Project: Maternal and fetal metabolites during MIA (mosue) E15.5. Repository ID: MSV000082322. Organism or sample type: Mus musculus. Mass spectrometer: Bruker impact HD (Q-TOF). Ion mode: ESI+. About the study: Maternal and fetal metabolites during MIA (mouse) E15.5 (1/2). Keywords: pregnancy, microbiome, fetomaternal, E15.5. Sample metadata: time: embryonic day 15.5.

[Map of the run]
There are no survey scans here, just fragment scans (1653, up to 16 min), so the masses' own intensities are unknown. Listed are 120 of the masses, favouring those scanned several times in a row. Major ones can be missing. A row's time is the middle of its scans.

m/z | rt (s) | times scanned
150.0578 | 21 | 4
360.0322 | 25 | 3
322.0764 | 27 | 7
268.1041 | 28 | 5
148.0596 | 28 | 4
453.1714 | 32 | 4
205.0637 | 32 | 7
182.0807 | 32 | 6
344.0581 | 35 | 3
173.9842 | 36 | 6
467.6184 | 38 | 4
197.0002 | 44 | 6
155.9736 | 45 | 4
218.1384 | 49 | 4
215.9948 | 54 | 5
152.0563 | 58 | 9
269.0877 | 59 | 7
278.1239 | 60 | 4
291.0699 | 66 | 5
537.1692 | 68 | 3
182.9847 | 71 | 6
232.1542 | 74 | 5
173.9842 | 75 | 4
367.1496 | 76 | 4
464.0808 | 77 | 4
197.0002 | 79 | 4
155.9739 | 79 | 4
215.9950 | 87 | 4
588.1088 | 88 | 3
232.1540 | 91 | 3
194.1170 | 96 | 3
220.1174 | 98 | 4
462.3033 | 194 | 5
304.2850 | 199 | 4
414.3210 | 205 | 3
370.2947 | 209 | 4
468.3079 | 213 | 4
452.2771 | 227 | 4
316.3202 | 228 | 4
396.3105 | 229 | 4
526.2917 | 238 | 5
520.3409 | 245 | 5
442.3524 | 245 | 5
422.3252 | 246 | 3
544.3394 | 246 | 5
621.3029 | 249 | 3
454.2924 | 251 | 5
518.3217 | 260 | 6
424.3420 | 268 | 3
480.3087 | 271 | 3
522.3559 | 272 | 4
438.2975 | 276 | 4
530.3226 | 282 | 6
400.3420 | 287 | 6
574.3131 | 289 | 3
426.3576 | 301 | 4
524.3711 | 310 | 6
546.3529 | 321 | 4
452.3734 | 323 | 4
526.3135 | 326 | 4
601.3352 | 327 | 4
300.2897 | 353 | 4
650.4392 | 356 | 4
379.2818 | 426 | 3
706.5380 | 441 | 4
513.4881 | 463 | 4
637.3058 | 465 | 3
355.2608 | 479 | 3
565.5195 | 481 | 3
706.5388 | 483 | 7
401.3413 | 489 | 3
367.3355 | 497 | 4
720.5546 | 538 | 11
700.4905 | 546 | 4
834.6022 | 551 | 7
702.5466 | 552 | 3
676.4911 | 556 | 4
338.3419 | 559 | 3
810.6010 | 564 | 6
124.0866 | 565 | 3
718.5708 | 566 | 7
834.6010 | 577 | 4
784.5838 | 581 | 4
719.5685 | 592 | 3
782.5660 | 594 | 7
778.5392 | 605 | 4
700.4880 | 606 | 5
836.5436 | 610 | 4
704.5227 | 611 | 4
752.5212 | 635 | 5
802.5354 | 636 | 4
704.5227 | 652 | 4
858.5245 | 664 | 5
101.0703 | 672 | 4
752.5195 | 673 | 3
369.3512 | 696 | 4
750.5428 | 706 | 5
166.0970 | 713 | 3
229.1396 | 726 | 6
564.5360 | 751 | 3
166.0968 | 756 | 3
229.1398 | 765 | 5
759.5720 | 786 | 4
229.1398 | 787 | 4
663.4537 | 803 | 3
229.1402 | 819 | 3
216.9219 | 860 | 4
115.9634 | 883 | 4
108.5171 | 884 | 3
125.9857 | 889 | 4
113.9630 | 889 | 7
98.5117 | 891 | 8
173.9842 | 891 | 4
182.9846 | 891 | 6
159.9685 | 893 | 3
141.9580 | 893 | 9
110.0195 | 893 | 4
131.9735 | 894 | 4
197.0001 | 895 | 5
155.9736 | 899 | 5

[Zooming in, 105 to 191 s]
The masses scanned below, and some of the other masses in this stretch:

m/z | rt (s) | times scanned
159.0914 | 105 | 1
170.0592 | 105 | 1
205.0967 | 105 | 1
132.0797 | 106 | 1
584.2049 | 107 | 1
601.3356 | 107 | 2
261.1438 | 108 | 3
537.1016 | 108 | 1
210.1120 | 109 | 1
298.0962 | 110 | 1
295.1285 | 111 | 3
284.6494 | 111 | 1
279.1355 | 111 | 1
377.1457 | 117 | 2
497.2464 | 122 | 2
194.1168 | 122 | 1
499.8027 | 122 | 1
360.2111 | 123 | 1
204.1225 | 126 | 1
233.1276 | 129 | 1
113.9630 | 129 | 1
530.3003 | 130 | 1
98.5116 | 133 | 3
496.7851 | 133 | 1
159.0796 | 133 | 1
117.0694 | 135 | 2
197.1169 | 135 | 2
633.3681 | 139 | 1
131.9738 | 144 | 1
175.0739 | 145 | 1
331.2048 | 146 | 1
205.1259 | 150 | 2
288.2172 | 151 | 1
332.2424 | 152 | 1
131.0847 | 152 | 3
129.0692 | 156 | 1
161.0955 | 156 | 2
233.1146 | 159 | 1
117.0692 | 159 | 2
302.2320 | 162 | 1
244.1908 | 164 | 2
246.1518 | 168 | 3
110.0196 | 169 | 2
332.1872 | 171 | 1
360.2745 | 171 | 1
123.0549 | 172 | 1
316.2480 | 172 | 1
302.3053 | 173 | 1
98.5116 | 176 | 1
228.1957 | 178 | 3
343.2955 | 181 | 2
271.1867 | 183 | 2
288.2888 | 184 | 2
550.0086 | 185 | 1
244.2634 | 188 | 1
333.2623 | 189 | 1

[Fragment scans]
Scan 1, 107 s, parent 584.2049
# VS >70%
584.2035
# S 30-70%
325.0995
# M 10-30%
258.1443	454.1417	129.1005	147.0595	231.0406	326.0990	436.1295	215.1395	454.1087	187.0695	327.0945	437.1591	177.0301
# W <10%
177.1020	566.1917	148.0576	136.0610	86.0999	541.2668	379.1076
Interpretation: Mass differences fit H2O to 566.1917.

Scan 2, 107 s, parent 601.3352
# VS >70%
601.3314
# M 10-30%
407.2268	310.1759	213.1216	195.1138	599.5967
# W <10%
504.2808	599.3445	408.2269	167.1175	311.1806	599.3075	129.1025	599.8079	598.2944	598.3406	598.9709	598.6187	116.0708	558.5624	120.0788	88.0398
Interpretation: Small ions: 167.1175 C9H15N2O+, 129.1025 C6H13N2O+, 116.0708 C5H10NO2+, 88.0398 C3H6NO2+.

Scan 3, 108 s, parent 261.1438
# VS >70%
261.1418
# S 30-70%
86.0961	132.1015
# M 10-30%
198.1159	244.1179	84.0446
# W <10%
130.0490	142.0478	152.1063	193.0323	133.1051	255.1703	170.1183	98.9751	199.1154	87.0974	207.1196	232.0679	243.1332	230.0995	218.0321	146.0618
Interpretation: Level 2: gamma-Glutamylleucine | C11H20N2O5 | [M+H]+ | CC(C)CC(NC(=O)CCC(N)C(=O)O)C(=O)O Stereochemistry is not determined. Compound class: Carboxylic acids and derivatives.
Peak formulas, by exact mass:
- 261.1418: C11H21N2O5+ precursor
- 244.1179: C11H18NO5+ (loss of NH3)
- 243.1332: C11H19N2O4+ (loss of H2O)
- 152.1063: C9H14NO+ (loss of C2H7NO4)
- 132.1015: C6H14NO2+ (loss of C5H7NO3)
- 130.0490: C5H8NO3+ (loss of C6H13NO2)
- 86.0961: C5H12N+ (loss of C6H9NO5)
- 84.0446: C4H6NO+ (loss of C7H15NO4)

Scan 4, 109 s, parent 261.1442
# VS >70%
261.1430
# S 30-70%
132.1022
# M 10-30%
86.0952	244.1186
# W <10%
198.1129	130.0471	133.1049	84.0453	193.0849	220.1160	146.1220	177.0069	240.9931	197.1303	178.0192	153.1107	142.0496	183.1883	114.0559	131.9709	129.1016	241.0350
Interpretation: [M+H]+ of C11H20N2O5; a weak lead is gamma-Glutamylleucine, CC(C)CC(NC(=O)CCC(N)C(=O)O)C(=O)O or something close to it. Confidence 0.54. Likely class: Carboxylic acids and derivatives. A better scan would help confirm this.
Peak formulas, by exact mass:
- 261.1430: C11H21N2O5+ precursor
- 220.1160: C9H18NO5+ (loss of C2H3N)
- 142.0496: C6H8NO3+ (loss of C5H13NO2)
- 132.1022: C6H14NO2+ (loss of C5H7NO3)
- 129.1016: C6H13N2O+ (loss of C5H8O4)
- 86.0952: C5H12N+ (loss of C6H9NO5)
Ranked candidates for C11H20N2O5 [M+H]+:
- gamma-Glutamylleucine, CC(C)CC(NC(=O)CCC(N)C(=O)O)C(=O)O (39%)
- gamma-Glu-Ile, CCC(C)C(NC(=O)CCC(N)C(=O)O)C(=O)O (24%)
- Glu-Leu, CC(C)CC(NC(=O)C(N)CCC(=O)O)C(=O)O (6%)
- something else (31%)

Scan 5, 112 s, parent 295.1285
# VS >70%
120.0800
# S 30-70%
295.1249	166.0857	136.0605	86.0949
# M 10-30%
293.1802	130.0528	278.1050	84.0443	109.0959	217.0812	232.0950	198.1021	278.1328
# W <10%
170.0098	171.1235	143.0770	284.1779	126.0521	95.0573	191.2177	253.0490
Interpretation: Mass differences fit C6H6 to 217.0812, C5H7NO3 to 166.0857. Tentative formulas, best first: C14H19N2O5+ 0.86. Top candidate: [M+H]+ of C14H18N2O5. Assuming C14H19N2O5+: assigned product ions: 232.0950 C13H14NO3+, 217.0812 C8H13N2O5+, 166.0857 C9H12NO2+, 136.0605 C4H10NO4+, 120.0800 C8H10N+, 84.0443 C4H6NO+. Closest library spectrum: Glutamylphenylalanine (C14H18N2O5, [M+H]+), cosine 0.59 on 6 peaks; too weak to name it.

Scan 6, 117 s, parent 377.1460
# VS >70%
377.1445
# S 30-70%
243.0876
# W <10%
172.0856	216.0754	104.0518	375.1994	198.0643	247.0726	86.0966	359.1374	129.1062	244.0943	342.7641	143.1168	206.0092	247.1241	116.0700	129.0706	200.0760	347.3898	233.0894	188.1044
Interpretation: [M+H]+ of C17H20N4O6; best candidate, uncertain: Riboflavin, Cc1cc2nc3c(=O)[nH]c(=O)nc-3n(CC(O)C(O)C(O)CO)c2cc1C. Confidence 0.58. Likely class: Pteridines and derivatives.
Peak formulas, by exact mass:
- 377.1445: C17H21N4O6+ precursor
- 247.0726: C15H9N3O+•
- 243.0876: C12H11N4O2+ (loss of C5H10O4)
- 216.0754: C11H10N3O2+ (loss of C6H11NO4)
- 172.0856: C10H10N3+
- 143.1168: C7H15N2O+
- 116.0700: C5H10NO2+
- 86.0966: C5H12N+
Ranked candidates for C17H20N4O6 [M+H]+:
- Riboflavin, Cc1cc2nc3c(=O)[nH]c(=O)nc-3n(CC(O)C(O)C(O)CO)c2cc1C (58%)
- Cc1ccc2c(nc3c(=O)[nH]c(=O)nc-3n2CC(O)C(O)C(O)CO)c1C (10%)
- something else (32%)

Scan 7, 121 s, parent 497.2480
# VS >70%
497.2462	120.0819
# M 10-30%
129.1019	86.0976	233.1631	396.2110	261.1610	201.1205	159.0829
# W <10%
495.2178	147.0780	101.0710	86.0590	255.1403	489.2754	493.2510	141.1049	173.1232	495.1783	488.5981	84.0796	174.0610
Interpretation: Small ions: 129.1019 C6H13N2O+, 101.0710 C4H9N2O+, 86.0590 C4H8NO+, 84.0796 C5H10N+.

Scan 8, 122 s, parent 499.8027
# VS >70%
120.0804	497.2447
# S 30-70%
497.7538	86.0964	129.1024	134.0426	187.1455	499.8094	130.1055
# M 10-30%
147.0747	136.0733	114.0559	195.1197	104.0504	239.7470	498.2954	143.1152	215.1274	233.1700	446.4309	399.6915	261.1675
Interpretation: Small ions: 129.1024 C6H13N2O+, 120.0804 C8H10N+, 86.0964 C5H12N+.

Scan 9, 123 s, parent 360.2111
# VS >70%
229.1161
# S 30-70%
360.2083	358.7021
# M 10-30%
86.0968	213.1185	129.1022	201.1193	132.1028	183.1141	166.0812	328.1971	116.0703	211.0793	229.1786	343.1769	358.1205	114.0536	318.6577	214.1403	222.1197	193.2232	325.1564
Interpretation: Small ions: 129.1022 C6H13N2O+, 116.0703 C5H10NO2+, 86.0968 C5H12N+.

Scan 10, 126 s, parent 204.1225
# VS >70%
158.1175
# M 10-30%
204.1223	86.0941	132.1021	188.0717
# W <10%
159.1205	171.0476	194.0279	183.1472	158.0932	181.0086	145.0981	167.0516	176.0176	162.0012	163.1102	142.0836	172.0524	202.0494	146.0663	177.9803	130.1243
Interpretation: Ion formula C9H18NO4+; adduct and structure open. Confidence 1.00. Likely class: Carboxylic acids and derivatives.
Peak formulas, by exact mass:
- 204.1223: C9H18NO4+ precursor
- 158.1175: C8H16NO2+ (loss of CH2O2)
- 132.1021: C6H14NO2+ (loss of C3H4O2)

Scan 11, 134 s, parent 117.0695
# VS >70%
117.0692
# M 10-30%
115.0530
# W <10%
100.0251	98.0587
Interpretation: Tentative composition C9H9+.

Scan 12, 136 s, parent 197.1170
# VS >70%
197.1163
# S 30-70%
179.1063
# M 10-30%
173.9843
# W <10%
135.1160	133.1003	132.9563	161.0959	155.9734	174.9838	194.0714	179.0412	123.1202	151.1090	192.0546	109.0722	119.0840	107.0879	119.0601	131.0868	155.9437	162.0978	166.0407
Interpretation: Likely Loliolide, CC1(C)CC(O)CC2(C)OC(=O)C=C12 (C11H16O3, [M+H]+). Confidence 0.84.
Peak formulas, by exact mass:
- 197.1163: C11H17O3+ precursor
- 179.1063: C11H15O2+ (loss of H2O)
- 161.0959: C11H13O+ (loss of 2 H2O)
- 135.1160: C10H15+ (loss of CH2O3)
- 133.1003: C10H13+ (loss of CH2O2 + H2O)
Ranked candidates for C11H16O3 [M+H]+:
- Loliolide, CC1(C)CC(O)CC2(C)OC(=O)C=C12 (84%)
- something else (16%)

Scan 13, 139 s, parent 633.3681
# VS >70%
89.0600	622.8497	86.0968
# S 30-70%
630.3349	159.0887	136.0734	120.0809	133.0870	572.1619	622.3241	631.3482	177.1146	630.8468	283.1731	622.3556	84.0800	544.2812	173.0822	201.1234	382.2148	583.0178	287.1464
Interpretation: Small ions: 120.0809 C8H10N+, 89.0600 C4H9O2+, 86.0968 C5H12N+, 84.0800 C5H10N+.

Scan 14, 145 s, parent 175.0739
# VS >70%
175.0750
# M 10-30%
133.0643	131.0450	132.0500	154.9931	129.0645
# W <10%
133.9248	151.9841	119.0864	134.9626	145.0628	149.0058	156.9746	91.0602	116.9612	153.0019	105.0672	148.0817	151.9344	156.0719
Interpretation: Mass differences fit CH2O to 145.0628.

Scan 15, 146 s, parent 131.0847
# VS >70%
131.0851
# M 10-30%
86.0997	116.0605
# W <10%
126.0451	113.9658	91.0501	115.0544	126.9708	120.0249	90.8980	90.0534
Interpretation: Tentative composition C10H11+. A better scan would help confirm this.

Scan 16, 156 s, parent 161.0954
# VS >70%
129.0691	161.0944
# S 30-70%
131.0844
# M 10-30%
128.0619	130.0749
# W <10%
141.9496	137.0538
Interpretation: Ion formula C11H13O+; adduct and structure open. Confidence 0.97.
Peak formulas, by exact mass:
- 161.0944: C11H13O+ precursor
- 131.0844: C10H11+ (loss of CH2O)
- 129.0691: C10H9+ (loss of CH4O)
- 128.0619: C10H8+•

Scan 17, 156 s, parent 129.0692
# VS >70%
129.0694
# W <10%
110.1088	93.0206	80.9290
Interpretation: Ion formula C10H9+; adduct and structure open. Possibly formed in the source.

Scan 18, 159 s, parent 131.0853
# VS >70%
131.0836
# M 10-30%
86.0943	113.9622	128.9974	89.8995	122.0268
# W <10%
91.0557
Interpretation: Tentative composition C10H11+. Possibly formed in the source.

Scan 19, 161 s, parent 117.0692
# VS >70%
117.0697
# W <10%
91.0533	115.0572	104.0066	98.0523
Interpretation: Ion formula C9H9+; adduct and structure open. A better scan would help confirm this.

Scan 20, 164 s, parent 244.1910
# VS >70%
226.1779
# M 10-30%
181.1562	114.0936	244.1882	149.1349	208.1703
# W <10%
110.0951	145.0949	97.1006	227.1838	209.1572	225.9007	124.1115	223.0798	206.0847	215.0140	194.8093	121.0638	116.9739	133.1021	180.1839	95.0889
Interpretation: Ion formula C13H26NO3+; adduct and structure open.

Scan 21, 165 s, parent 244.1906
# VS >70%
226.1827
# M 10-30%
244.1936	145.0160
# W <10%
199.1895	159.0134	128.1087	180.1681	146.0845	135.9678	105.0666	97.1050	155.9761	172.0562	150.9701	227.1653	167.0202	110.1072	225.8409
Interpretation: Ion formula C13H26NO3+; adduct and structure open.

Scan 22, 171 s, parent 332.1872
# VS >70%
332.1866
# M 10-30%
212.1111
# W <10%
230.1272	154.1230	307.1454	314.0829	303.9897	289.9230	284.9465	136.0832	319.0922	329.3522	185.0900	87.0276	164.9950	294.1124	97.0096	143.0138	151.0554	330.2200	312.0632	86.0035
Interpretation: Unassigned.

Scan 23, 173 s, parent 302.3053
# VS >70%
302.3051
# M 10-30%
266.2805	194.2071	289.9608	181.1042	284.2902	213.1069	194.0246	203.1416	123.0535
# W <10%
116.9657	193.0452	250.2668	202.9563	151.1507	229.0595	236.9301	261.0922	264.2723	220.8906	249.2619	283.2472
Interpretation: Tentative composition C18H40NO2+.

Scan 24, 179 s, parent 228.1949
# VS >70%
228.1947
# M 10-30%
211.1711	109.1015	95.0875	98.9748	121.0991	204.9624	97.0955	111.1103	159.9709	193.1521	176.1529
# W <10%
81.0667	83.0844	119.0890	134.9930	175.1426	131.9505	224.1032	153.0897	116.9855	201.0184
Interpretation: Tentative composition C13H26NO2+.

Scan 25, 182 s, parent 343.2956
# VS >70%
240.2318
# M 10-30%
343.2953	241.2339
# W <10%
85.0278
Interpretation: Ion formula C19H39N2O3+; adduct and structure open. Confidence 1.00. Likely class: Carboxylic acids and derivatives.
Peak formulas, by exact mass:
- 343.2953: C19H39N2O3+ precursor
- 240.2318: C15H30NO+ (loss of C4H9NO2)

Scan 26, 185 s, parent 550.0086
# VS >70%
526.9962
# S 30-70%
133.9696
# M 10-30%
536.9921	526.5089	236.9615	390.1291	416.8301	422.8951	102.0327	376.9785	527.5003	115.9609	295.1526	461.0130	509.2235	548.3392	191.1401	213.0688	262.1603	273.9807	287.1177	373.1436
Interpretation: Small ions: 102.0327 C7H4N+.

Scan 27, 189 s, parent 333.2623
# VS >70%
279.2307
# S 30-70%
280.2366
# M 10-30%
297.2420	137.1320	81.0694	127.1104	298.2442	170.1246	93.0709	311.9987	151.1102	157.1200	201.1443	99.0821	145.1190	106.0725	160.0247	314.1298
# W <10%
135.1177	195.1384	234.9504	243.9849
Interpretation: Tentative composition C18H37O5+. Confidence 0.85.
Peak formulas, by exact mass:
- 297.2420: C18H33O3+ (loss of 2 H2O)
- 279.2307: C18H31O2+ (loss of 3 H2O)
- 151.1102: C10H15O+
- 137.1320: C10H17+
- 127.1104: C8H15O+
- 81.0694: C6H9+

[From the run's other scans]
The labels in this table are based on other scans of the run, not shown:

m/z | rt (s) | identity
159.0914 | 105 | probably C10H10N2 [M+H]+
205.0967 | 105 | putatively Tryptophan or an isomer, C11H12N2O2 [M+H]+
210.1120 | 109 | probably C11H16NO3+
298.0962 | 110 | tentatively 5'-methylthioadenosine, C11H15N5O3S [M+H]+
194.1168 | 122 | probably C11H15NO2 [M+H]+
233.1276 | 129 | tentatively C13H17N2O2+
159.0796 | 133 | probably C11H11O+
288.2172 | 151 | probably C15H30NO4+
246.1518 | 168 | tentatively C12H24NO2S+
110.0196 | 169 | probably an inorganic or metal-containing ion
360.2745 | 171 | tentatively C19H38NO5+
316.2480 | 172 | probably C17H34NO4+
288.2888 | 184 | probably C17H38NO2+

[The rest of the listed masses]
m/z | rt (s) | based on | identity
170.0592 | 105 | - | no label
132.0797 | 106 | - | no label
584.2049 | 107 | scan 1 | no label
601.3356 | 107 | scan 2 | no label
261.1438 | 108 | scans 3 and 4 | putatively gamma-Glutamylleucine or an isomer, C11H20N2O5 [M+H]+
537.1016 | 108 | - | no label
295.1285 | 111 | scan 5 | no label
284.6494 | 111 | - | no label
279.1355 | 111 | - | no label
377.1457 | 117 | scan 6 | tentatively Riboflavin, C17H20N4O6 [M+H]+
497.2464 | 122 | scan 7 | no label
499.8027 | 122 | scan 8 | no label
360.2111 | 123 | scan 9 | no label
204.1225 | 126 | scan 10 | C9H18NO4+
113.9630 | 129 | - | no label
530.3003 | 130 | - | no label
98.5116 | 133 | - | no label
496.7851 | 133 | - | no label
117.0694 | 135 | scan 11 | tentatively C9H9+
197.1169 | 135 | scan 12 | likely Loliolide, C11H16O3 [M+H]+
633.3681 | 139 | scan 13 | no label
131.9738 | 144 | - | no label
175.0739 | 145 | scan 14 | no label
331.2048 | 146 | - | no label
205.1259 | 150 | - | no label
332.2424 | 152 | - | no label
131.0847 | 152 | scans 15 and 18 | tentatively C10H11+
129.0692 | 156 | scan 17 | probably C10H9+
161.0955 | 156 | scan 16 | C11H13O+
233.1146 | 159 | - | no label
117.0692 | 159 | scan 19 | probably C9H9+
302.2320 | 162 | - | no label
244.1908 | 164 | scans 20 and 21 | probably C13H26NO3+
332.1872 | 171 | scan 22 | no label
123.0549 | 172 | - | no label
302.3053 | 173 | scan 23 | tentatively C18H40NO2+
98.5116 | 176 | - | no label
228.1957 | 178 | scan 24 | tentatively C13H26NO2+
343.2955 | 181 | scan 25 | C19H39N2O3+
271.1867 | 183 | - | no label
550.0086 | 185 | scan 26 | no label
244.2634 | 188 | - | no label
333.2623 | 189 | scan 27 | tentatively C18H37O5+